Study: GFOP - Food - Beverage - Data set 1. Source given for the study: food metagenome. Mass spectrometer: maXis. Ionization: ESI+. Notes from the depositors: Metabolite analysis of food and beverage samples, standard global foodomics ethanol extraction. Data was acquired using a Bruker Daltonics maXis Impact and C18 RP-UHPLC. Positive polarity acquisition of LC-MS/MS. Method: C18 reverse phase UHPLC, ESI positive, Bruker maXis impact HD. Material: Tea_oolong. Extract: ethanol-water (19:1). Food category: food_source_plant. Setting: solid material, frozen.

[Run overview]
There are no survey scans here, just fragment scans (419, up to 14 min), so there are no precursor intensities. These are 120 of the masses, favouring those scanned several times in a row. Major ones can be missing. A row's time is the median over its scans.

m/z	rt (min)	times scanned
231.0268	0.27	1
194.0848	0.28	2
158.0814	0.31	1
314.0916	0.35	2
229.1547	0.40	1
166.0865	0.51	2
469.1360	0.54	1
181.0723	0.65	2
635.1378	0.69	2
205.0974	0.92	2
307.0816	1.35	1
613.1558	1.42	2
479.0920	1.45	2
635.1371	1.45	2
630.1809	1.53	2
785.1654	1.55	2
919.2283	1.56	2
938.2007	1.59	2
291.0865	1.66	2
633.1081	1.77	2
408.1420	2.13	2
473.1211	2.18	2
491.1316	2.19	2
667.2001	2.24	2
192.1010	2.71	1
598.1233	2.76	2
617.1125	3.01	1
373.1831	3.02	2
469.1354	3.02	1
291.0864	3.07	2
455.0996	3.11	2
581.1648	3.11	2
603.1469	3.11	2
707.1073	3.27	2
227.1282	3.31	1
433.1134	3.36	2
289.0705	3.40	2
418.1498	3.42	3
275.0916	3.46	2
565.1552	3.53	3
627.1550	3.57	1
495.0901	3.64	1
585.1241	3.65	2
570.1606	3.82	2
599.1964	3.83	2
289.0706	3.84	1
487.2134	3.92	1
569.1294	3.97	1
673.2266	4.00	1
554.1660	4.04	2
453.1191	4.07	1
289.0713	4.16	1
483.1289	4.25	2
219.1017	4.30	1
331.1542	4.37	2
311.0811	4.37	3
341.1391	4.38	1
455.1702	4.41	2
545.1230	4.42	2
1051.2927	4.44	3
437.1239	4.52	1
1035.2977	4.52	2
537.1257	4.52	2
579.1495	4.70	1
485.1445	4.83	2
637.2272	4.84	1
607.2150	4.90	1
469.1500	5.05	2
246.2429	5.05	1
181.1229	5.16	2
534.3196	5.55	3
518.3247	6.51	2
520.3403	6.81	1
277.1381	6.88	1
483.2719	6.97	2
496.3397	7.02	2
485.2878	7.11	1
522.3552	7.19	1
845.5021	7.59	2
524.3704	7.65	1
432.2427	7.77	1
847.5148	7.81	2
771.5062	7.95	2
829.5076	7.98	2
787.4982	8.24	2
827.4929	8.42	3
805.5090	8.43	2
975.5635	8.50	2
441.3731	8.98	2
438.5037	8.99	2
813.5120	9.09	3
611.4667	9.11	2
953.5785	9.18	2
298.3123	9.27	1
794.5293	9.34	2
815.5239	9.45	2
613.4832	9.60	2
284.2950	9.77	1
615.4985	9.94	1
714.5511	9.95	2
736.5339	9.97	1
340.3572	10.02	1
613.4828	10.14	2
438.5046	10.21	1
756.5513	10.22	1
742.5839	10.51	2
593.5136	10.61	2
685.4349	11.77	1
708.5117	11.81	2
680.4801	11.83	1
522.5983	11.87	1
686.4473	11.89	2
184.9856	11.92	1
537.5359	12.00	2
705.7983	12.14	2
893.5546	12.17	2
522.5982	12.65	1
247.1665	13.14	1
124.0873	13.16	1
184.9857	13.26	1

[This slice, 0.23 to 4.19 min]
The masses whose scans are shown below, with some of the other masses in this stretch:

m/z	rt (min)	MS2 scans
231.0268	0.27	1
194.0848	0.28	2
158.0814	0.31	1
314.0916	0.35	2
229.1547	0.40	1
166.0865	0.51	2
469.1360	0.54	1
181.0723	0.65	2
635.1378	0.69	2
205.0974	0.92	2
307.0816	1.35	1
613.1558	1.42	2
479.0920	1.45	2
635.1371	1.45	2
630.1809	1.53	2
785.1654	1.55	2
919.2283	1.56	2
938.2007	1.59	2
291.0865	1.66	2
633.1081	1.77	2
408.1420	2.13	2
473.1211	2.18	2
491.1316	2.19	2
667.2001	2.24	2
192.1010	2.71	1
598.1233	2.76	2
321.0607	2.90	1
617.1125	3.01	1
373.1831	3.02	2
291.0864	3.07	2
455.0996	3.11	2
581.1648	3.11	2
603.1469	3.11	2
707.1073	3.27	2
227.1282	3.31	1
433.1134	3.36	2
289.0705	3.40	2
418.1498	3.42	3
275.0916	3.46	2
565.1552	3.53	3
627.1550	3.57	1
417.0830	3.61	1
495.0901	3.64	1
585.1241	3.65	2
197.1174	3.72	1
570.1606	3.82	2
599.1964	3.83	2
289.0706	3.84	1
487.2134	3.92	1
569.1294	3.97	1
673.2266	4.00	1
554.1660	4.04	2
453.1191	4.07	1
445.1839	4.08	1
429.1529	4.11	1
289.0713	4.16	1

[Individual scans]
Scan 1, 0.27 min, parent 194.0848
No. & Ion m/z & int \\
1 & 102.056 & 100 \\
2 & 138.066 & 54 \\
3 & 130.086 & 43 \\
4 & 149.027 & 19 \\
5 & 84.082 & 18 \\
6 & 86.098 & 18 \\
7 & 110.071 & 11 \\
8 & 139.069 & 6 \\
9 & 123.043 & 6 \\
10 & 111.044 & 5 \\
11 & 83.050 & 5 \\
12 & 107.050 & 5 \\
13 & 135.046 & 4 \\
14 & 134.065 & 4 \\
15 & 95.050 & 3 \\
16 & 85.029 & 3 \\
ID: Tentative composition C7H16NO3S+. The call may need more than this one scan.
Peaks:
  149.027 C5H9O3S+
  130.086 C6H12NO2+
  111.044 C6H7O2+
  107.050 C7H7O+
  102.056 C4H8NO2+
  86.098 C5H12N+
  84.082 C5H10N+
  83.050 C5H7O+
Possible structures for C7H15NO3S [M+H]+ (probability):
  CCNC(CCS(C)=O)C(=O)O (in silico), p=0.14
  something else, p=0.86

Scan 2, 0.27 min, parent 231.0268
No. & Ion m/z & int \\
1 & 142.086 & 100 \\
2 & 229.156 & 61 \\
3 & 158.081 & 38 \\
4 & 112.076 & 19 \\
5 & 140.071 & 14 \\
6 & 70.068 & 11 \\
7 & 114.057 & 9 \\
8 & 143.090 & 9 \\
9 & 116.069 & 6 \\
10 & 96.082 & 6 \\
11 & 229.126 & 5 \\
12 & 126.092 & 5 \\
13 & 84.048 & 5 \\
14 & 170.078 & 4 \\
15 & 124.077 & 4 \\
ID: Formula: undetermined. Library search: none.

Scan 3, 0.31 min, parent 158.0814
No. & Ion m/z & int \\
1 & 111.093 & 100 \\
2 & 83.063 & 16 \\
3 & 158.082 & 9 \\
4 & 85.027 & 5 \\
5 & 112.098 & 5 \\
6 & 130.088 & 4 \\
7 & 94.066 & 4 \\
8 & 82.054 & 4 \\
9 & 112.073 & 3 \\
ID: Tentative composition C7H12NO3+. May be an in-source fragment. Much of the strong signal is not assigned to this ion.

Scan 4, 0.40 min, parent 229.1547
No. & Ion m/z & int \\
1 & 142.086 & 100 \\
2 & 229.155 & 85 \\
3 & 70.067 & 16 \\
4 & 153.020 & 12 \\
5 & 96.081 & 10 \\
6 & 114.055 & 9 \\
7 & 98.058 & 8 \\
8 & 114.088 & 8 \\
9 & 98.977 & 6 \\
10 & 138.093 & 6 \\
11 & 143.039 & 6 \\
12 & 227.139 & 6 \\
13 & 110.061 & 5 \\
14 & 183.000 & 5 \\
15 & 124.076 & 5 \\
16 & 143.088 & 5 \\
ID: Tentative composition C11H21N2O3+. The call may need more than this one scan.
Peaks:
  229.155 precursor
  142.086 C7H12NO2+
  138.093 C8H12NO+
  124.076 C7H10NO+
  114.055 C5H8NO2+
  110.061 C6H8NO+
  96.081 C6H10N+

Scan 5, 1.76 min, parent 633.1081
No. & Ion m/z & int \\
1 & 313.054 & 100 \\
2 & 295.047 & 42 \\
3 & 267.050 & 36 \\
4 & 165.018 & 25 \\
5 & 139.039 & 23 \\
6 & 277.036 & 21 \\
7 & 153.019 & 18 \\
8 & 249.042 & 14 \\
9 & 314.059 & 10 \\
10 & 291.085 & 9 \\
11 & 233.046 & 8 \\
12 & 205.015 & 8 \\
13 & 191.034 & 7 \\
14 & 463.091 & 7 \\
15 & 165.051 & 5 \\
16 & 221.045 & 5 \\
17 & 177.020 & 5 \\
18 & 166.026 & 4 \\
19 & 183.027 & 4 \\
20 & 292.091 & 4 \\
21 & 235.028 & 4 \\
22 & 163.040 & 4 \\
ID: Ion C28H25O17+, likely [M+H]+ of C28H24O17; structure open.
Peaks:
  295.047 C13H11O8+
  277.036 C13H9O7+
  267.050 C12H11O7+
  233.046 C12H9O5+
  221.045 C11H9O5+
  191.034 C10H7O4+
  177.020 C9H5O4+
  165.018 C8H5O4+
  153.019 C7H5O4+
  139.039 C7H7O3+
Possible structures for C28H24O17 [M+H]+ (probability):
  O=C(OC1Cc2c(O)cc3c(c2OC1c1cc(O)c(O)c(O)c1)C1(O)C(=O)OC(C(O)CO)C1(O)O3)c1cc(O)c(O)c(O)c1, p=0.37
  O=C1OC(C(O)COc2c(O)cc(O)c3c2OC(c2cc(O)c(O)c(O)c2)C(OC(=O)c2cc(O)c(O)c(O)c2)C3)C(O)=C1O, p=0.03
  something else, p=0.60

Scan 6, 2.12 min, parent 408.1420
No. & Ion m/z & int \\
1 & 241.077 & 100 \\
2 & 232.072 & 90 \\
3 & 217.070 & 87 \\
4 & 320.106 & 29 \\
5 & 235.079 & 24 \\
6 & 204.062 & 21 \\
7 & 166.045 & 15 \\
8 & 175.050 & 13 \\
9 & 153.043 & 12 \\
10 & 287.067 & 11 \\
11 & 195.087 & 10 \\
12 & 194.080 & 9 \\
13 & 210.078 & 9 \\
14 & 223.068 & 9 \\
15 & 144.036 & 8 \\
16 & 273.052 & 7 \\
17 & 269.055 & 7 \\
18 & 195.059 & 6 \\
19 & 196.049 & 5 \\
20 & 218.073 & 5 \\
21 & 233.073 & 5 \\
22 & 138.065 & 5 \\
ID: Tentative formulas, best first: C19H26N3O3S2+ 0.33. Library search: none.

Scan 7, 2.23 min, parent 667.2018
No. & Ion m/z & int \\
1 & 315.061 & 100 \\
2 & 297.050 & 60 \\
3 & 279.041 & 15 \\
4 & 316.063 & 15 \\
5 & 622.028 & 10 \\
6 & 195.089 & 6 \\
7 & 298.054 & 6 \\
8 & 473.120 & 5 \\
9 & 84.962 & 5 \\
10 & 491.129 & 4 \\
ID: Tentative formulas, best first: C29H35N2O16+ 0.08. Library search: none.

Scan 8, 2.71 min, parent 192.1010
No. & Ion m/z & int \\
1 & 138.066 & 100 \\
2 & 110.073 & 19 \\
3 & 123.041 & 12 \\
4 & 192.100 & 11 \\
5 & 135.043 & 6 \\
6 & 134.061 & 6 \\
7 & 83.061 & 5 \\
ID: Tentative composition C11H14NO2+. A better scan would help confirm this.

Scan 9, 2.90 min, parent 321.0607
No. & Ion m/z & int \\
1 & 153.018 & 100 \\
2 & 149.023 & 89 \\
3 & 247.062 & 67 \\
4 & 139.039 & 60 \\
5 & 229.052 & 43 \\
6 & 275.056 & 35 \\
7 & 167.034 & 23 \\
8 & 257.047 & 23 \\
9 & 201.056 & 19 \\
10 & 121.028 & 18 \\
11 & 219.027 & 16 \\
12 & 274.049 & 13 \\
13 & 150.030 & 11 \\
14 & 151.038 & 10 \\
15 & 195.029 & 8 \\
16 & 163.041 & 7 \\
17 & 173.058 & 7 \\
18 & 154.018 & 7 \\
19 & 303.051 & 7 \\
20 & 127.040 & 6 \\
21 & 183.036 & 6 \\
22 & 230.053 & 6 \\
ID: Neutral losses: CH2O2 to 275.056, C2H2O3 to 247.062. Fragments with one fitting formula: 150.030 C6H4N3O2+, 139.039 C7H7O3+. Formula: undetermined. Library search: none.

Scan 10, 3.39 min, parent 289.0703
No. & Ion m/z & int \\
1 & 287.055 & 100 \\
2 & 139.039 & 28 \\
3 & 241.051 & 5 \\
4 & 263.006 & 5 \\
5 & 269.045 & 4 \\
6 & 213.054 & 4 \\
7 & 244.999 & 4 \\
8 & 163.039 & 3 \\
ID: Ion C15H13O6+, likely [M+H]+ of C15H12O6; structure open.

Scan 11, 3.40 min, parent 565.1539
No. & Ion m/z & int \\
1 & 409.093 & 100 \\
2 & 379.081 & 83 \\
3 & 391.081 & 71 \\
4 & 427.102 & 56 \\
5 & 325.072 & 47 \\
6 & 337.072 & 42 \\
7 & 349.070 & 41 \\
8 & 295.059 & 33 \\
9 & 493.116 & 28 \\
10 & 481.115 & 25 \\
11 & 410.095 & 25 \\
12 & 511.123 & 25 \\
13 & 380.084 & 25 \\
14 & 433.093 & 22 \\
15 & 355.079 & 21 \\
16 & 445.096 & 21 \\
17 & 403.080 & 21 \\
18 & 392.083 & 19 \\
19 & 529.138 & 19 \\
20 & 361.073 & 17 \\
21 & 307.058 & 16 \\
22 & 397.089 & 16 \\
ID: Ion formula C26H29O14+; adduct and structure open. A better scan would help confirm this.

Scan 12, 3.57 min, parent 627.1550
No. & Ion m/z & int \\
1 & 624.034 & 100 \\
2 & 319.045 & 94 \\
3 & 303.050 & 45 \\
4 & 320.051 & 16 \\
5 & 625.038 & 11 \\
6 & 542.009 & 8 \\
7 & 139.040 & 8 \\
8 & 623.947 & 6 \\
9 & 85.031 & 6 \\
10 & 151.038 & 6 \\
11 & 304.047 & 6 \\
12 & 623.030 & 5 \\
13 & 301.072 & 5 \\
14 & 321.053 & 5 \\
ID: Ion formula C27H31O17+; adduct and structure open. Class: Flavonoids.
Peaks:
  319.045 C15H11O8+
  303.050 C15H11O7+
  301.072 C16H13O6+
  139.040 C7H7O3+

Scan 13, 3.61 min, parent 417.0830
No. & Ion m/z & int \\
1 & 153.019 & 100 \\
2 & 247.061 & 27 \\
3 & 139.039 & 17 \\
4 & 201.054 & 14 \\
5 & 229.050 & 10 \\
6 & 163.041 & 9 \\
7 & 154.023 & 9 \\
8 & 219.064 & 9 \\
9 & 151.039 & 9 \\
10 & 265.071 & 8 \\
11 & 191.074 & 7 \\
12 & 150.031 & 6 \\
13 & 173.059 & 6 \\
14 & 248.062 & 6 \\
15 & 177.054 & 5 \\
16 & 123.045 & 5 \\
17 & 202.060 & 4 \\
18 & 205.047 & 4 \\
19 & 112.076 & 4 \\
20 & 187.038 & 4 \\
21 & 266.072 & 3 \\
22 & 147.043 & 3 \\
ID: Ion formula C20H17O10+; adduct and structure open.
Peaks:
  265.071 C13H13O6+
  247.061 C13H11O5+
  229.050 C13H9O4+
  201.054 C12H9O3+
  173.059 C11H9O2+
  153.019 C7H5O4+
  151.039 C8H7O3+
  139.039 C7H7O3+
  123.045 C7H7O2+

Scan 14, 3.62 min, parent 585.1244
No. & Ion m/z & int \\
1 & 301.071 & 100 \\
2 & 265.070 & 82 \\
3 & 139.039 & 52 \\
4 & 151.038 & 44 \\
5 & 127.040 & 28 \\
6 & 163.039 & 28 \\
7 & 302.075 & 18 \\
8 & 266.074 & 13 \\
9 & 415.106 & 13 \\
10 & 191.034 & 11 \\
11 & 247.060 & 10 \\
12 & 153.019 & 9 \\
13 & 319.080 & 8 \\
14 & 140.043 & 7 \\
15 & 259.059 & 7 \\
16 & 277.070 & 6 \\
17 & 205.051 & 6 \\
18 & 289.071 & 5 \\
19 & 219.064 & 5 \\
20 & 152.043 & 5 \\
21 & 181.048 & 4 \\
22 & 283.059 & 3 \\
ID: Ion C28H25O14+, likely [M+H]+ of C28H24O14; structure open.
Peaks:
  301.071 C16H13O6+
  289.071 C15H13O6+
  265.070 C13H13O6+
  247.060 C13H11O5+
  205.051 C11H9O4+
  191.034 C10H7O4+
  163.039 C9H7O3+
  153.019 C7H5O4+
  151.038 C8H7O3+
  139.039 C7H7O3+
  127.040 C6H7O3+

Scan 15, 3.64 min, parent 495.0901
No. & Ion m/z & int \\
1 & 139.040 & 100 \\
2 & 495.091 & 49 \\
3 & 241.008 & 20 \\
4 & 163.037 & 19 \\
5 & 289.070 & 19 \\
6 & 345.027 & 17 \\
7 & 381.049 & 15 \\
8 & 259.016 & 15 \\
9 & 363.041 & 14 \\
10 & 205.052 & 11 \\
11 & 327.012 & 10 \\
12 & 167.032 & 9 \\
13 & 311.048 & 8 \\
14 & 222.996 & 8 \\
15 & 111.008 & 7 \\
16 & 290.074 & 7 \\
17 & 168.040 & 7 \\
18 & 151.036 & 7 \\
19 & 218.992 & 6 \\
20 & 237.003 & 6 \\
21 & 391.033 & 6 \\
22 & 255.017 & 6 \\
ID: Fragments with one fitting formula: 168.040 C6H6N3O3+, 139.040 C7H7O3+, 111.008 C5H3O3+. Formula: undetermined. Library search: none.

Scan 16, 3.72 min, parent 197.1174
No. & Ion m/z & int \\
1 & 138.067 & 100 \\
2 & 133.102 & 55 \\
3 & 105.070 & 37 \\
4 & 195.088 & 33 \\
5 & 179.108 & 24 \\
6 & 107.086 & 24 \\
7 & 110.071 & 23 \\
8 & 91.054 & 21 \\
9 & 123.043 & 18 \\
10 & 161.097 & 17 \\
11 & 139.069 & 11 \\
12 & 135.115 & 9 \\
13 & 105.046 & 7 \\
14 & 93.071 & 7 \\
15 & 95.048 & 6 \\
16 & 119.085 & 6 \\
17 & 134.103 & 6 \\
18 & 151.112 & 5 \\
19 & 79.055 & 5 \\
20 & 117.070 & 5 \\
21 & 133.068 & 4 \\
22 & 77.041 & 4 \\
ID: [M+H]+ of C11H16O3, probably Loliolide, CC1(C)CC(O)CC2(C)OC(=O)C=C12.

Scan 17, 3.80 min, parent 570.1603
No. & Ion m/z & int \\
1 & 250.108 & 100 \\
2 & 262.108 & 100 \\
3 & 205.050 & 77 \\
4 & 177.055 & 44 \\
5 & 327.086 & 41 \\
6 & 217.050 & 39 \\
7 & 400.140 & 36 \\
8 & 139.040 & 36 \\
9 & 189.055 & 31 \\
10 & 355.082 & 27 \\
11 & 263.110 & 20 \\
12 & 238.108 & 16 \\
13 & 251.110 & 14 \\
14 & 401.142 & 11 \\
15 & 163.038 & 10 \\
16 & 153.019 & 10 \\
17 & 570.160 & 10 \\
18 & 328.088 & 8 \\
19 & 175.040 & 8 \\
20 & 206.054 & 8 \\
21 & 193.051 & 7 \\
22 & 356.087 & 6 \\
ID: [M+H]+ of Purines V-VIII gallate (C28H27NO12); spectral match. Oc1cc(C(=O)OC2Cc3c(O)cc(O)c(C4CCC(=O)N4CC)c3OC2c2cc(O)c(O)c(O)c2)cc(O)c1O.
Peaks:
  570.160 precursor
  400.140 C21H22NO7+
  355.082 C19H15O7+
  327.086 C18H15O6+
  262.108 C14H16NO4+
  250.108 C13H16NO4+
  238.108 C12H16NO4+
  217.050 C12H9O4+
  205.050 C11H9O4+
  193.051 C10H9O4+
  189.055 C11H9O3+
  177.055 C10H9O3+
  175.040 C10H7O3+
  163.038 C9H7O3+
  153.019 C7H5O4+
  139.040 C7H7O3+

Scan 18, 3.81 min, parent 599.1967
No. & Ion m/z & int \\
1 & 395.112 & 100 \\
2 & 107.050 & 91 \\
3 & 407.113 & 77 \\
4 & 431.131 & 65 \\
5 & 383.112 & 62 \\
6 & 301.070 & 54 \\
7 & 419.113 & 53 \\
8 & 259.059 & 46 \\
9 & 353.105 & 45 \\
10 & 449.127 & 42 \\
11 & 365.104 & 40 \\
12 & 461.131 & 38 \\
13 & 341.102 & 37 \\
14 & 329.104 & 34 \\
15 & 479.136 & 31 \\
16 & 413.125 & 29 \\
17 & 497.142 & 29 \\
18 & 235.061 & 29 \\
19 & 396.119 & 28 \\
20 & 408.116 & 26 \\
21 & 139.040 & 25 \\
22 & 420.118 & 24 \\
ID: Ion formula C27H35O15+; adduct and structure open.

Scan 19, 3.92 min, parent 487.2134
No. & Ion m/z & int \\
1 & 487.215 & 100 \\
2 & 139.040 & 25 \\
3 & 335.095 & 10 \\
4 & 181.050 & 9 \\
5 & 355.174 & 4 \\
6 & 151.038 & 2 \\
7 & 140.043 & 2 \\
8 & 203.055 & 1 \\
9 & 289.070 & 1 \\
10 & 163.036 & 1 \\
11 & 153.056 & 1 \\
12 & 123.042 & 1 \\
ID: Ion C21H36NaO11+, likely [M+Na]+ of C21H36O11; structure open.
Peaks:
  487.215 precursor
  355.174 C16H28NaO7+
  335.095 C11H20NaO10+
  203.055 C8H11O6+
  181.050 C9H9O4+
  163.036 C7H8NaO3+
  151.038 C6H8NaO3+
  139.040 C7H7O3+

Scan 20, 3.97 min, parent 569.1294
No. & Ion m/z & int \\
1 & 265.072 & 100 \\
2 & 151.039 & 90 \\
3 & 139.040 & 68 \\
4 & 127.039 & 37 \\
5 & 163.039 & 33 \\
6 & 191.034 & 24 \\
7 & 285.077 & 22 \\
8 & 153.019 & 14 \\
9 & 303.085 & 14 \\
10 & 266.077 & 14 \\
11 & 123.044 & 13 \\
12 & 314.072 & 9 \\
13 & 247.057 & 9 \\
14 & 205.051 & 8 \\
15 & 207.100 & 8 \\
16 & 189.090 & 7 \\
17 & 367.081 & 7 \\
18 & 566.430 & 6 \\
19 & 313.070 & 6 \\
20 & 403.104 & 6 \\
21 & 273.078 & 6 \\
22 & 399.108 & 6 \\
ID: Ion C28H25O13+, likely [M+H]+ of C28H24O13; structure open.
Peaks:
  403.104 C20H19O9+
  399.108 C21H19O8+
  367.081 C20H15O7+
  285.077 C16H13O5+
  273.078 C15H13O5+
  265.072 C13H13O6+
  205.051 C11H9O4+
  191.034 C10H7O4+
  163.039 C9H7O3+
  153.019 C7H5O4+
  151.039 C8H7O3+
  139.040 C7H7O3+
  127.039 C6H7O3+
  123.044 C7H7O2+

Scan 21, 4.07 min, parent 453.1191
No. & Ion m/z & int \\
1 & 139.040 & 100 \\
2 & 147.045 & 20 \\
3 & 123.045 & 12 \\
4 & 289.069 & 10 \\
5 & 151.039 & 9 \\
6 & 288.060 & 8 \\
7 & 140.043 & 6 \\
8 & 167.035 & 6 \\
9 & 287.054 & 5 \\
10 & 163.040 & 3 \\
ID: Tentatively Epigallocatechin 3-O-p-coumarate, O=C(C=Cc1ccc(O)cc1)OC1Cc2c(O)cc(O)cc2OC1c1cc(O)c(O)c(O)c1 or a related isomer (C24H20O9, [M+H]+). Class: Flavonoids.
Peaks:
  167.035 C8H7O4+
  151.039 C8H7O3+
  147.045 C9H7O2+
  139.040 C7H7O3+
  123.045 C7H7O2+
Possible structures for C24H20O9 [M+H]+ (probability):
  Epigallocatechin 3-O-p-coumarate, O=C(C=Cc1ccc(O)cc1)OC1Cc2c(O)cc(O)cc2OC1c1cc(O)c(O)c(O)c1, p=0.38
  something else, p=0.62

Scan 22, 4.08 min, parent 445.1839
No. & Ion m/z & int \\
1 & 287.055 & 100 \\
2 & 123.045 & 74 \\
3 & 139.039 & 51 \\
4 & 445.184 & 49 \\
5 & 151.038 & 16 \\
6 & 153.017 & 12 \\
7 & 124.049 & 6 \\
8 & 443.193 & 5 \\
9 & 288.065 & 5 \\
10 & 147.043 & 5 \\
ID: Tentative composition C22H30NaO8+. Another ion of the same compound would help confirm this.
Peaks:
  445.184 precursor
  287.055 C13H12NaO6+
  153.017 C5H6NaO4+
  147.043 C7H8NaO2+
  139.039 C7H7O3+
  123.045 C7H7O2+

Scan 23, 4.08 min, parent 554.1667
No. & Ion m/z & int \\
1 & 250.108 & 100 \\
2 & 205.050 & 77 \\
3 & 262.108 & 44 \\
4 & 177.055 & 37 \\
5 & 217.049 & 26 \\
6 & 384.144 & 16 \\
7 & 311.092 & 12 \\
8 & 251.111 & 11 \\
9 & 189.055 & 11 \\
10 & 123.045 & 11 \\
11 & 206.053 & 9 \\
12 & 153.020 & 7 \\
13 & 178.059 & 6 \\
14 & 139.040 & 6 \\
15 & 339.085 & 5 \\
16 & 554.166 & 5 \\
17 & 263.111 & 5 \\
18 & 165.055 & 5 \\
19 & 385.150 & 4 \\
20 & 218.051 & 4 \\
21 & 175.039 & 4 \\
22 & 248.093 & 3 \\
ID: Formula C28H27NO11, ion [M+H]+. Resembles Purines I-IV gallate (Oc1cc(C(=O)OC2Cc3c(O)cc(O)c(C4CCC(=O)N4CC)c3OC2c2ccc(O)c(O)c2)cc(O)c1O) but not peak for peak; possibly an isomer.
Peaks:
  554.166 precursor
  384.144 C21H22NO6+
  262.108 C14H16NO4+
  250.108 C13H16NO4+
  205.050 C11H9O4+
  189.055 C11H9O3+
  177.055 C10H9O3+
  123.045 C7H7O2+

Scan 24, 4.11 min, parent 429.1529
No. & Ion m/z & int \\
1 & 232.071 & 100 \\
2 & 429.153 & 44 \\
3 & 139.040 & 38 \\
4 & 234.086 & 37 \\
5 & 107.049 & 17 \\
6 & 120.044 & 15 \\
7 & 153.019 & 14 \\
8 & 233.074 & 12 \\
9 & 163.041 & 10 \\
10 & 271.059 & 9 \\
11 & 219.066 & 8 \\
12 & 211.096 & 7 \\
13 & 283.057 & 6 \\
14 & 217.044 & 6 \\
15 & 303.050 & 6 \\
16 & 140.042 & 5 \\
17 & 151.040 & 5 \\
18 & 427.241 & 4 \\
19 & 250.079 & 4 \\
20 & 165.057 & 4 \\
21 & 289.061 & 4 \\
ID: Fragments with one fitting formula: 139.040 C7H7O3+, 107.049 C7H7O+. Formula: undetermined. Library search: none.

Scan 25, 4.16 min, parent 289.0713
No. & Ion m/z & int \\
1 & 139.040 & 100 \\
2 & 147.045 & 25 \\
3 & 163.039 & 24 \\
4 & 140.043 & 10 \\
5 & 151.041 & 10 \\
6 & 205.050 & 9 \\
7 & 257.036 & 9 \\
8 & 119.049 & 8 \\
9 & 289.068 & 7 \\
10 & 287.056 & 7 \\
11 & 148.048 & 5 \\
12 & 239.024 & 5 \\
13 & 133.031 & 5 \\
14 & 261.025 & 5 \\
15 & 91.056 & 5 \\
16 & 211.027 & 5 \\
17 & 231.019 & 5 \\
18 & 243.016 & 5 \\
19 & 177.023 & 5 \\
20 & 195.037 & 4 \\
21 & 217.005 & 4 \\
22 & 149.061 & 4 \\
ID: [M+H]+ of C15H12O6; probably Eriodictyol, O=C1CC(c2ccc(O)c(O)c2)Oc2cc(O)cc(O)c21 or a near isomer. Class: Linear 1,3-diarylpropanoids. A better scan would help confirm this.
Peaks:
  289.068 precursor
  205.050 C11H9O4+
  163.039 C9H7O3+
  147.045 C9H7O2+
  139.040 C7H7O3+
  119.049 C8H7O+
Possible structures for C15H12O6 [M+H]+ (probability):
  Eriodictyol, O=C1CC(c2ccc(O)c(O)c2)Oc2cc(O)cc(O)c21, p=0.42
  2',3,4,4',6'-pentahydroxychalcone, O=C(C=Cc1ccc(O)c(O)c1)c1c(O)cc(O)cc1O, p=0.20
  something else, p=0.38

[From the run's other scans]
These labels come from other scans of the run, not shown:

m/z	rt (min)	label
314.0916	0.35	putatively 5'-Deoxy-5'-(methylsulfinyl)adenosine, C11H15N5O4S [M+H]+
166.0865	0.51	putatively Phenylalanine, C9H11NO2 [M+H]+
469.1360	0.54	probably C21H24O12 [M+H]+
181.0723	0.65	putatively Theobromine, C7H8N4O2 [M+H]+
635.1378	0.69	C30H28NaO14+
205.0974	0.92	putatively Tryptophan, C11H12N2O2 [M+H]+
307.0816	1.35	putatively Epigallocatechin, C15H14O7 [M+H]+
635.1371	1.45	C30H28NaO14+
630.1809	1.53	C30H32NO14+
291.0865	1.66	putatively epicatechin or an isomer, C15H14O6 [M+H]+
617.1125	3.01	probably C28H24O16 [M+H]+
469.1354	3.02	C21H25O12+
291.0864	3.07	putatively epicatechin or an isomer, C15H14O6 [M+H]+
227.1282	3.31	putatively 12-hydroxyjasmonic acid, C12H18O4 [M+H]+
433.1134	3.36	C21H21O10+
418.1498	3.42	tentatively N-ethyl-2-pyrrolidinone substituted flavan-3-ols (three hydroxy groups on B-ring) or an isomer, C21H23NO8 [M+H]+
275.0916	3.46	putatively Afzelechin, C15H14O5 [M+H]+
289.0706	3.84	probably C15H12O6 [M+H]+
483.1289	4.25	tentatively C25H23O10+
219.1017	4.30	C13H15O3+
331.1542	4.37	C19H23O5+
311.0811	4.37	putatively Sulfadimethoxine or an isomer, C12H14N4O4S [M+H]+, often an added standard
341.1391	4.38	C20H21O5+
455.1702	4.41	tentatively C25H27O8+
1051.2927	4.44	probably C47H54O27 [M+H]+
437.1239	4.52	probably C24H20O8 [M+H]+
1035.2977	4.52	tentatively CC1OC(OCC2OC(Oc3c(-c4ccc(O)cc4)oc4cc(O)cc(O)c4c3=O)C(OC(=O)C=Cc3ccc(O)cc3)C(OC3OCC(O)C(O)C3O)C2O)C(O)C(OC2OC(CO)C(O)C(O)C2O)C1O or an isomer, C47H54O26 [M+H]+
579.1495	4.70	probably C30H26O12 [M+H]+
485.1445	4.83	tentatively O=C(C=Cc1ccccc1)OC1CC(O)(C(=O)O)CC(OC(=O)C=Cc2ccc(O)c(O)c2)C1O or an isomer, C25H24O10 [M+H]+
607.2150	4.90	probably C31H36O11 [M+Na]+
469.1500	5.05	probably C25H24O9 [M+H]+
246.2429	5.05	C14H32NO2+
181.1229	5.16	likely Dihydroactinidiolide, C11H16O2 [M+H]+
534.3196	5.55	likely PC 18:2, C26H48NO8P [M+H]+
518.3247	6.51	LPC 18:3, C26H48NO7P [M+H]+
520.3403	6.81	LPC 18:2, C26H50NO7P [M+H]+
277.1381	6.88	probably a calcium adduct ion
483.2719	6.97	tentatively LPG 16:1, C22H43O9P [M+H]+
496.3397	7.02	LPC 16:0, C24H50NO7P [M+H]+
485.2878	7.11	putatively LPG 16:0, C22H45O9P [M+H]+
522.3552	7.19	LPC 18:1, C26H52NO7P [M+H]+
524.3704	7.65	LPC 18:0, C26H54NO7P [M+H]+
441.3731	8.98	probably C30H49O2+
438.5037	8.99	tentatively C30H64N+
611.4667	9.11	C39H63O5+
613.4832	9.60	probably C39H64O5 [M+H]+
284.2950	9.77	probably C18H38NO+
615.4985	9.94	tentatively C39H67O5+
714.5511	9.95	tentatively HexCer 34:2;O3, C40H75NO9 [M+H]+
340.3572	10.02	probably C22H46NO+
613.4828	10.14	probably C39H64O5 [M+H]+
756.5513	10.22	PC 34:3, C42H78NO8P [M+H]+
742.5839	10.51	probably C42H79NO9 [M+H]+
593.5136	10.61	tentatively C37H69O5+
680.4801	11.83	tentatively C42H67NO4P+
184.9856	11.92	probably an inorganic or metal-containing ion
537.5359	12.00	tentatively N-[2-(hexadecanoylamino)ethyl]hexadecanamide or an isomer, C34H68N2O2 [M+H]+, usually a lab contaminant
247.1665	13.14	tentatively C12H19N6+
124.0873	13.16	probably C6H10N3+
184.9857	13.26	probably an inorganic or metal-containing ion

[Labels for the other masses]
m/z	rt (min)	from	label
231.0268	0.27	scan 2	unknown
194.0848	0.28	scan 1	tentatively C7H16NO3S+
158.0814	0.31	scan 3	tentatively C7H12NO3+ (the spectrum may be mixed)
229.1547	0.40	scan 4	tentatively C11H21N2O3+
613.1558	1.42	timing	probably [2M+H]+ of the molecule that gives 307.0816 (putatively Epigallocatechin)
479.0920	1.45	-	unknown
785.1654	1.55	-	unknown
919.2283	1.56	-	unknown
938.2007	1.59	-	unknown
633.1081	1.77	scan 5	probably C28H24O17 [M+H]+
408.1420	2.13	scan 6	unknown
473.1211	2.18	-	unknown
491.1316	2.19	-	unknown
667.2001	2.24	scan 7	unknown
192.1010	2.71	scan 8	tentatively C11H14NO2+
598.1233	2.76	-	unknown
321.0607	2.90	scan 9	unknown
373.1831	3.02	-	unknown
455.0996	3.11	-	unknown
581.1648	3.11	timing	probably [2M+H]+ of the molecule that gives 291.0864 (putatively epicatechin or an isomer)
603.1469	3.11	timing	probably [2M+Na]+ of the molecule that gives 291.0864 (putatively epicatechin or an isomer)
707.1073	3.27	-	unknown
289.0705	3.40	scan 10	probably C15H12O6 [M+H]+
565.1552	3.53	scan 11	probably C26H29O14+
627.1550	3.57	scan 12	C27H31O17+
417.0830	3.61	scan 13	C20H17O10+
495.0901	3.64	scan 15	unknown
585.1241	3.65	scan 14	probably C28H24O14 [M+H]+
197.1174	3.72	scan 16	likely Loliolide, C11H16O3 [M+H]+
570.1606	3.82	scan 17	putatively Purines V-VIII gallate, C28H27NO12 [M+H]+
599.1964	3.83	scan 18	probably C27H35O15+
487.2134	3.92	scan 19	probably C21H36O11 [M+Na]+
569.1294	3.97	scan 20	probably C28H24O13 [M+H]+
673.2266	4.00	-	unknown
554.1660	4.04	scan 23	tentatively Purines I-IV gallate or an isomer, C28H27NO11 [M+H]+
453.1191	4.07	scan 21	tentatively Epigallocatechin 3-O-p-coumarate or an isomer, C24H20O9 [M+H]+
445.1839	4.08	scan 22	tentatively C22H30NaO8+
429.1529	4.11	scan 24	unknown
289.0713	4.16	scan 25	likely Eriodictyol or an isomer, C15H12O6 [M+H]+
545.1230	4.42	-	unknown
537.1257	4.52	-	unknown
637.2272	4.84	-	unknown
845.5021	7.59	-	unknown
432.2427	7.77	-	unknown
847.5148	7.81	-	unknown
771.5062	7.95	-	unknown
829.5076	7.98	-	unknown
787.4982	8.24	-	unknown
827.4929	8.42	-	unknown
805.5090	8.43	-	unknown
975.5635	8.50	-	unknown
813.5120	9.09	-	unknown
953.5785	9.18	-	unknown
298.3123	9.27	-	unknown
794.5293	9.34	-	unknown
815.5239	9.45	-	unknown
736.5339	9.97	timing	probably [M+Na]+ of the molecule that gives 714.5511 (tentatively HexCer 34:2;O3)
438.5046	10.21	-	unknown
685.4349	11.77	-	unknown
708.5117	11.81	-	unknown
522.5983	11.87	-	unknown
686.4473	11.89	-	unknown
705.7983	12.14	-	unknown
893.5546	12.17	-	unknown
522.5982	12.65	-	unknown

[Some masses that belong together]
- At 1.35 min, 2 masses probably come from one molecule, putatively Epigallocatechin (C15H14O7): 307.0816 [M+H]+ and 613.1558 [2M+H]+.
- At 3.07 min, 3 masses probably come from one molecule, putatively epicatechin or an isomer (C15H14O6): 291.0864 [M+H]+, 581.1648 [2M+H]+ and 603.1469 [2M+Na]+.
- At 9.95 min, 2 masses probably come from one molecule, tentatively HexCer 34:2;O3 (C40H75NO9): 714.5511 [M+H]+ and 736.5339 [M+Na]+.